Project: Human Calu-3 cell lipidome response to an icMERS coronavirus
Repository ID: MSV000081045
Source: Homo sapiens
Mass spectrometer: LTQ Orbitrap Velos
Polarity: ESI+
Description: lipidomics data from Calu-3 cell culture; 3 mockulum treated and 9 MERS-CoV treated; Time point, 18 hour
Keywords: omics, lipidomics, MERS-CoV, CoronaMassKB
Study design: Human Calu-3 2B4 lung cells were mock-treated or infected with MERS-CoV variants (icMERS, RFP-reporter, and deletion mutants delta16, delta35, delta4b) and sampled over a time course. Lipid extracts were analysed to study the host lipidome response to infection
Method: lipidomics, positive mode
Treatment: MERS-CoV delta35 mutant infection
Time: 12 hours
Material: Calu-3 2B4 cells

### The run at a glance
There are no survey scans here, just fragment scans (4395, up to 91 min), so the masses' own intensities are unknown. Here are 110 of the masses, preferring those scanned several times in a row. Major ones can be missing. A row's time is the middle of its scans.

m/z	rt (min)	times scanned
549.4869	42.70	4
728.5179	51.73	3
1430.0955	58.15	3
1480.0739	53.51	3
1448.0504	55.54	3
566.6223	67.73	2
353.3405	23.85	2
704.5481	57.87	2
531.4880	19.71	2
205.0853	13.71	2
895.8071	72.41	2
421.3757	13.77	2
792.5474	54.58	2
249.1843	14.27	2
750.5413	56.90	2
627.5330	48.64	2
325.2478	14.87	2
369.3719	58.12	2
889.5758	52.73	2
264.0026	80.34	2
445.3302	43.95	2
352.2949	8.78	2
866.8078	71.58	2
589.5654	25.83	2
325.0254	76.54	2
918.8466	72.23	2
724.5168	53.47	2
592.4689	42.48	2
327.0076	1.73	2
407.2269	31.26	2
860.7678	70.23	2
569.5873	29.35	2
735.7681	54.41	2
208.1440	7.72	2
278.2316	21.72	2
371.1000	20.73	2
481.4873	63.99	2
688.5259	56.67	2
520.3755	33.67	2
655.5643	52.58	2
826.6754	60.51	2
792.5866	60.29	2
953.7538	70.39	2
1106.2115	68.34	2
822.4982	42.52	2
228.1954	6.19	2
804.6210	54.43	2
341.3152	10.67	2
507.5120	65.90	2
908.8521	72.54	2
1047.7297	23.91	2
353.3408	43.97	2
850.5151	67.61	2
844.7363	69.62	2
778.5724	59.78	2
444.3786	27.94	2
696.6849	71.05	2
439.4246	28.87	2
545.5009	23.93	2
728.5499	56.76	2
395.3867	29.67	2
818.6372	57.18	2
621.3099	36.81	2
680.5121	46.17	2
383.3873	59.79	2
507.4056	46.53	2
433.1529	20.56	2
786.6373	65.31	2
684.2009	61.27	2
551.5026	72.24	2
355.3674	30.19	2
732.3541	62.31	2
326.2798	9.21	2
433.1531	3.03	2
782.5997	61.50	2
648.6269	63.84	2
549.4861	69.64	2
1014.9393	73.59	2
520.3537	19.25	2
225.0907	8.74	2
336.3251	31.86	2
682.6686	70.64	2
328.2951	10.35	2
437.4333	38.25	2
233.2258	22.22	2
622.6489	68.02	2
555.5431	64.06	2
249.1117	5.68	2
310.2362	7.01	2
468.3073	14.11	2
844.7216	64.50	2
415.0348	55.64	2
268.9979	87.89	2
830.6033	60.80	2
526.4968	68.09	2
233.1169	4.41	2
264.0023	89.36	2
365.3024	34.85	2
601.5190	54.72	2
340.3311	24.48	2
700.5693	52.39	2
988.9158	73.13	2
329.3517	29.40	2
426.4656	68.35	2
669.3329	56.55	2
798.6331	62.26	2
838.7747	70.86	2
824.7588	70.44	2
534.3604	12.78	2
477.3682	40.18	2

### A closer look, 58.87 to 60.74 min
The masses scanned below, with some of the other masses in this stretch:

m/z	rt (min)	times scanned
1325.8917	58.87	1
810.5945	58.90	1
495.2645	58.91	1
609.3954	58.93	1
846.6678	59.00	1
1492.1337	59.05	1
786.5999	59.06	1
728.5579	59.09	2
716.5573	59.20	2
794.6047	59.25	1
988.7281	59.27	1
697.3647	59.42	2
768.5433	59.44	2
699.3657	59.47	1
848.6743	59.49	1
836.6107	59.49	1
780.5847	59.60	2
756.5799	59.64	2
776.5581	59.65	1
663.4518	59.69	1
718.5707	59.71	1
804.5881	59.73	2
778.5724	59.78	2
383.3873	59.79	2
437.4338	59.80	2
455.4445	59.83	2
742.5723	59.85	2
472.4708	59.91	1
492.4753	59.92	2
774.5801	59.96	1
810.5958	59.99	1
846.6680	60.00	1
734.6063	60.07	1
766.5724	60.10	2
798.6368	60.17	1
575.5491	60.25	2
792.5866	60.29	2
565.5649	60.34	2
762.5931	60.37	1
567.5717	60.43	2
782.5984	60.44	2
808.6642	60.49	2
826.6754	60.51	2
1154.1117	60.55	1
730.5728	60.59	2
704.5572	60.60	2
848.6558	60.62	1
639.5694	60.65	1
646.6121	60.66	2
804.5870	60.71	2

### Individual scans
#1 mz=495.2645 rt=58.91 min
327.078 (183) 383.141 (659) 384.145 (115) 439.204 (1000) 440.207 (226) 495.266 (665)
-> [M+H]+ of C30H39O4P; best candidate, uncertain: tris(4-tert-butylphenyl) phosphate, CC(C)(C)c1ccc(OP(=O)(Oc2ccc(C(C)(C)C)cc2)Oc2ccc(C(C)(C)C)cc2)cc1. (p = 0.54). Class: Organic phosphoric acids and derivatives.
Candidates for C30H39O4P [M+H]+, with the chance of each: tris(4-tert-butylphenyl) phosphate, CC(C)(C)c1ccc(OP(=O)(Oc2ccc(C(C)(C)C)cc2)Oc2ccc(C(C)(C)C)cc2)cc1 54% | Tris(tert-butylphenyl) phosphate, CC(C)(C)c1ccccc1OP(=O)(Oc1ccccc1C(C)(C)C)Oc1ccccc1C(C)(C)C 9% | tris[4-(2-methylpropyl)phenyl] phosphate, CC(C)Cc1ccc(OP(=O)(Oc2ccc(CC(C)C)cc2)Oc2ccc(CC(C)C)cc2)cc1 6% | none of these 31%
Peaks: 327.078 = C18H16O4P+ | 383.141 = C22H24O4P+ | 439.204 = C26H32O4P+ | 495.266 = precursor

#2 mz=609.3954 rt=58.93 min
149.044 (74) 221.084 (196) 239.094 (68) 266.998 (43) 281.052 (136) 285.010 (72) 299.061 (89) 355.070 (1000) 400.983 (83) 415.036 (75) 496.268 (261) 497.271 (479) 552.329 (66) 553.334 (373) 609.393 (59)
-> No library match. No formula scored well. Precursor loses C4H8 to 553.334. Fragments with one fitting formula: 149.044 C5H9O5+.

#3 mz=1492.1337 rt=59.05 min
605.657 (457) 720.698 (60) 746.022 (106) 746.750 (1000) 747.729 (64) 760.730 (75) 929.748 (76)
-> Ion formula probably C82H161N2O16P2+. This ion alone may not settle the call. Much of the strong signal is not assigned to this ion.

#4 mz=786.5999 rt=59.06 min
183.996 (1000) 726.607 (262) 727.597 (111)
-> Ion formula probably C44H85NO8P+. A better scan would help confirm this.

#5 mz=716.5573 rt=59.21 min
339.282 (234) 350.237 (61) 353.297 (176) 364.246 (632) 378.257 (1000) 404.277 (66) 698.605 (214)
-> Ion formula probably C40H79NO7P+. (p = 0.69)

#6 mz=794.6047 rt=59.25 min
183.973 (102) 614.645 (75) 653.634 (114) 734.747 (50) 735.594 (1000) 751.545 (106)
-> A weak lead: PC 38:3, C46H86NO8P, [M+H-H2O]+. (p = 0.61).
Peaks: 735.594 = C44H82NO5P+•

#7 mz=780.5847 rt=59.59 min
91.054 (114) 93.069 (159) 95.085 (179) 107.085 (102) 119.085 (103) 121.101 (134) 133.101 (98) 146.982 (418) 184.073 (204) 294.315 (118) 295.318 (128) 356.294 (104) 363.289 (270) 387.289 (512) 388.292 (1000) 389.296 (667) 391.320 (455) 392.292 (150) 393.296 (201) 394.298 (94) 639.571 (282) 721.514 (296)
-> Ion formula probably C45H83NO7P+. A better scan would help confirm this. (p = 0.71).
Peaks: 91.054 = C7H7+ | 93.069 = C7H9+ | 95.085 = C7H11+ | 107.085 = C8H11+ | 119.085 = C9H11+ | 121.101 = C9H13+ | 133.101 = C10H13+ | 184.073 = C5H15NO4P+ | 294.315 = C20H40N+ | 356.294 = C24H38NO+ | 363.289 = C23H39O3+ | 387.289 = C25H39O3+ | 391.320 = C25H43O3+ | 392.292 = C20H43NO4P+ | 639.571 = C43H75O3+ | 721.514 = C42H74O7P+

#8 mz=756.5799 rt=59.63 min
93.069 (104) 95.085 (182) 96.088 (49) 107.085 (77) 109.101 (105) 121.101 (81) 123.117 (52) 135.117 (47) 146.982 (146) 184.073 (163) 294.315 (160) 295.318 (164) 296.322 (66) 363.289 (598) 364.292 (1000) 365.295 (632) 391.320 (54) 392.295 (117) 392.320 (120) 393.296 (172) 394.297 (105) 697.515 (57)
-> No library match. No formula scored well. Fragments with one fitting formula: 123.117 C9H15+, 121.101 C9H13+, 109.101 C8H13+, 107.085 C8H11+, 95.085 C7H11+, 93.069 C7H9+.

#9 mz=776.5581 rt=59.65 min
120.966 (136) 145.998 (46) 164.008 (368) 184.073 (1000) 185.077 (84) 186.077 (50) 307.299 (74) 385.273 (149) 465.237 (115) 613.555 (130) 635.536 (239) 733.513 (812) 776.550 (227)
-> Ion formula probably C45H79NO7P+. A better scan would help confirm this. (p = 0.69).
Peaks: 184.073 = C5H15NO4P+ | 307.299 = C21H39O+ | 385.273 = C25H37O3+ | 613.555 = C41H73O3+ | 733.513 = C43H74O7P+ | 776.550 = precursor

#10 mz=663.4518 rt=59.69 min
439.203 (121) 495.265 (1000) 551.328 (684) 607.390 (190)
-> [M+H]+ of C42H63O4P; probably Tris(2,4-di-tert-butylphenyl)phosphate, CC(C)(C)c1ccc(OP(=O)(Oc2ccc(C(C)(C)C)cc2C(C)(C)C)Oc2ccc(C(C)(C)C)cc2C(C)(C)C)c(C(C)(C)C)c1 or a near isomer. (p = 0.75).
Candidates for C42H63O4P [M+H]+, with the chance of each: Tris(2,4-di-tert-butylphenyl)phosphate, CC(C)(C)c1ccc(OP(=O)(Oc2ccc(C(C)(C)C)cc2C(C)(C)C)Oc2ccc(C(C)(C)C)cc2C(C)(C)C)c(C(C)(C)C)c1 40% | tris(3,5-ditert-butylphenyl) phosphate, CC(C)(C)c1cc(OP(=O)(Oc2cc(C(C)(C)C)cc(C(C)(C)C)c2)Oc2cc(C(C)(C)C)cc(C(C)(C)C)c2)cc(C(C)(C)C)c1 4% | none of these 56%
Peaks: 439.203 = C26H32O4P+ | 495.265 = C30H40O4P+ | 551.328 = C34H48O4P+ | 607.390 = C38H56O4P+

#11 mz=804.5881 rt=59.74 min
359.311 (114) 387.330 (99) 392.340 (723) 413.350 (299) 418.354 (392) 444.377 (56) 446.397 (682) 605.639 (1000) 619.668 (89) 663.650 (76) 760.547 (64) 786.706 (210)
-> The ion is C47H83NO7P+. A better scan would help confirm this.

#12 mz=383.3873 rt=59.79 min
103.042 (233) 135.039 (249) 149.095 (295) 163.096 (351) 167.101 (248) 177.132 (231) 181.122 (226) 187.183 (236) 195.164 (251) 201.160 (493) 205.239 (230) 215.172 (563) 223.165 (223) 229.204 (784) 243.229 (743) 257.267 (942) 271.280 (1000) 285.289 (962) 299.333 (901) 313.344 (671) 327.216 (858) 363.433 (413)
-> Ion formula probably C25H51O2+. A better scan would help confirm this. Much of the strong signal is not assigned to this ion.

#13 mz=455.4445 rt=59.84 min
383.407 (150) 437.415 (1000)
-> Ion formula probably C29H59O3+. A better scan would help confirm this. Much of the strong signal is not assigned to this ion.

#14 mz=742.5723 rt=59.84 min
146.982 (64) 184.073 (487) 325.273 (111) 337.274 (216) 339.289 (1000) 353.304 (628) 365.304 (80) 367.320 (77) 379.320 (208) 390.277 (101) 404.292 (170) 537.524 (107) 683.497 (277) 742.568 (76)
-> Ion formula probably C42H81NO7P+.
Peaks: 184.073 = C5H15NO4P+ | 325.273 = C20H37O3+ | 337.274 = C21H37O3+ | 339.289 = C21H39O3+ | 353.304 = C22H41O3+ | 365.304 = C23H41O3+ | 367.320 = C23H43O3+ | 379.320 = C24H43O3+ | 390.277 = C20H41NO4P+ | 404.292 = C21H43NO4P+ | 537.524 = C35H69O3+ | 742.568 = precursor

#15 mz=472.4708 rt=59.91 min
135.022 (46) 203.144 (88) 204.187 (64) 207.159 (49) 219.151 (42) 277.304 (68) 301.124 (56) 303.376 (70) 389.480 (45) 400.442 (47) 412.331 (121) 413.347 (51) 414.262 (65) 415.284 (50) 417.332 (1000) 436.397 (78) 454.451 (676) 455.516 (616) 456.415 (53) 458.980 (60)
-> Ion formula probably C29H62NO3+. A better scan would help confirm this. Much of the strong signal is not assigned to this ion.

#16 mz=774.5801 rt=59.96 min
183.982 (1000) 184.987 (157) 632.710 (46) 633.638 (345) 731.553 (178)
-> Ion formula probably C46H81NO6P+. This ion alone may not settle the call. Much of the strong signal is not assigned to this ion.

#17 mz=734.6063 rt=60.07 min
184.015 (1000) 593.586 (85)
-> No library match. Formula candidates: C48H80NO4+, score 0.63.

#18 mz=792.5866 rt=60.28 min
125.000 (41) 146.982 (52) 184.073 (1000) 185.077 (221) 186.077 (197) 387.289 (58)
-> Likely formula C46H82NO7P ([M+H]+, ion C46H83NO7P+). (p = 0.75). Class: Glycerophospholipids. A better scan would help confirm this.
Peaks: 125.000 = C2H6O4P+ | 184.073 = C5H15NO4P+ | 387.289 = C25H39O3+

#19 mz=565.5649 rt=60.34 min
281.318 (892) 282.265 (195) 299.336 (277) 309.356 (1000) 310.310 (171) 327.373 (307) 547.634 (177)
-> The ion is C36H73N2O2+. A better scan would help confirm this.

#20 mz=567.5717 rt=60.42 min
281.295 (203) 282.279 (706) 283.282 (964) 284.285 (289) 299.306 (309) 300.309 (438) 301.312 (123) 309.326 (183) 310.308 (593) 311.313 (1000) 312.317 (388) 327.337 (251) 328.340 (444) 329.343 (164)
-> The ion is C36H73N2O2+. What was isolated is the M+2 isotope of that ion.

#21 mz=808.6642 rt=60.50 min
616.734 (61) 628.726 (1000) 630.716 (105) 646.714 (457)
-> The ion is C48H90NO8+. A better scan would help confirm this. Much of the strong signal is not assigned to this ion.

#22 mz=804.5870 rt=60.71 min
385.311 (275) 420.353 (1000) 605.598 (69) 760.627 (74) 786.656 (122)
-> The ion is C47H83NO7P+. (p = 0.98). Class: Glycerophospholipids. A better scan would help confirm this.
Peaks: 385.311 = C26H41O2+

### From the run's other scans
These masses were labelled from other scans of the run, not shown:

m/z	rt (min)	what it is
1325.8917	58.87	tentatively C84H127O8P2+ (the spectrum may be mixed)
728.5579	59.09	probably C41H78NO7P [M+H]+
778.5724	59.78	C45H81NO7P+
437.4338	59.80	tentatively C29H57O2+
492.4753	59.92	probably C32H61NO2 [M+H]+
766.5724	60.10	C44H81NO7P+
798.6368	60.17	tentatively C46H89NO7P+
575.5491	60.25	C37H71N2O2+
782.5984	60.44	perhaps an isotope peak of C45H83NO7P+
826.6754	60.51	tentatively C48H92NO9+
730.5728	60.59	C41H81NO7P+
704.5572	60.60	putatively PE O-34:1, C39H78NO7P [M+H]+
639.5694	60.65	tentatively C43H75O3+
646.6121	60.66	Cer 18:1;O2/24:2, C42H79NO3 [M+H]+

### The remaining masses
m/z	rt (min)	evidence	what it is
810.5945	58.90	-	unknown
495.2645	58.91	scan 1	tentatively tris(4-tert-butylphenyl) phosphate, C30H39O4P [M+H]+, usually a lab contaminant
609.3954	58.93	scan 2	unknown
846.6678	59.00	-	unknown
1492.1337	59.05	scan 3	tentatively C82H161N2O16P2+ (the spectrum may be mixed)
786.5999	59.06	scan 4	tentatively C44H85NO8P+
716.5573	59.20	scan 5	tentatively C40H79NO7P+
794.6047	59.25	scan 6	tentatively PC 38:3, C46H86NO8P [M+H-H2O]+
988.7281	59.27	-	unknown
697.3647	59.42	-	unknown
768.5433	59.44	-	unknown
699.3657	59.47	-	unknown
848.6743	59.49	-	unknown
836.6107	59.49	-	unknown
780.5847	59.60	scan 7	tentatively C45H83NO7P+
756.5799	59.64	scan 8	unknown
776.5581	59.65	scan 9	tentatively C45H79NO7P+
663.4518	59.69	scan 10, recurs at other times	likely Tris(2,4-di-tert-butylphenyl)phosphate or an isomer, C42H63O4P [M+H]+, usually a lab contaminant (perhaps background, or a peak's tail)
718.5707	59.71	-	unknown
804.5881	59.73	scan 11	probably C47H83NO7P+
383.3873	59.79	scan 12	tentatively C25H51O2+ (the spectrum may be mixed)
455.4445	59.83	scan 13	tentatively C29H59O3+ (the spectrum may be mixed)
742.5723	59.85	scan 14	tentatively C42H81NO7P+
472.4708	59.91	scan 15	tentatively C29H62NO3+ (the spectrum may be mixed)
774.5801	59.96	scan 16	tentatively C46H81NO6P+ (the spectrum may be mixed)
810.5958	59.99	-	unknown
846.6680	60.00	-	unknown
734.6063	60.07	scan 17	unknown
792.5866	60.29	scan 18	probably C46H82NO7P [M+H]+
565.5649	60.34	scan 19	probably C36H73N2O2+
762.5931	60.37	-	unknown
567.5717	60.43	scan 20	perhaps an isotope peak of C36H73N2O2+
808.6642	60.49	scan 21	probably C48H90NO8+ (the spectrum may be mixed)
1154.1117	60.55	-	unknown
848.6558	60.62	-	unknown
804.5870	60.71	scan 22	probably C47H83NO7P+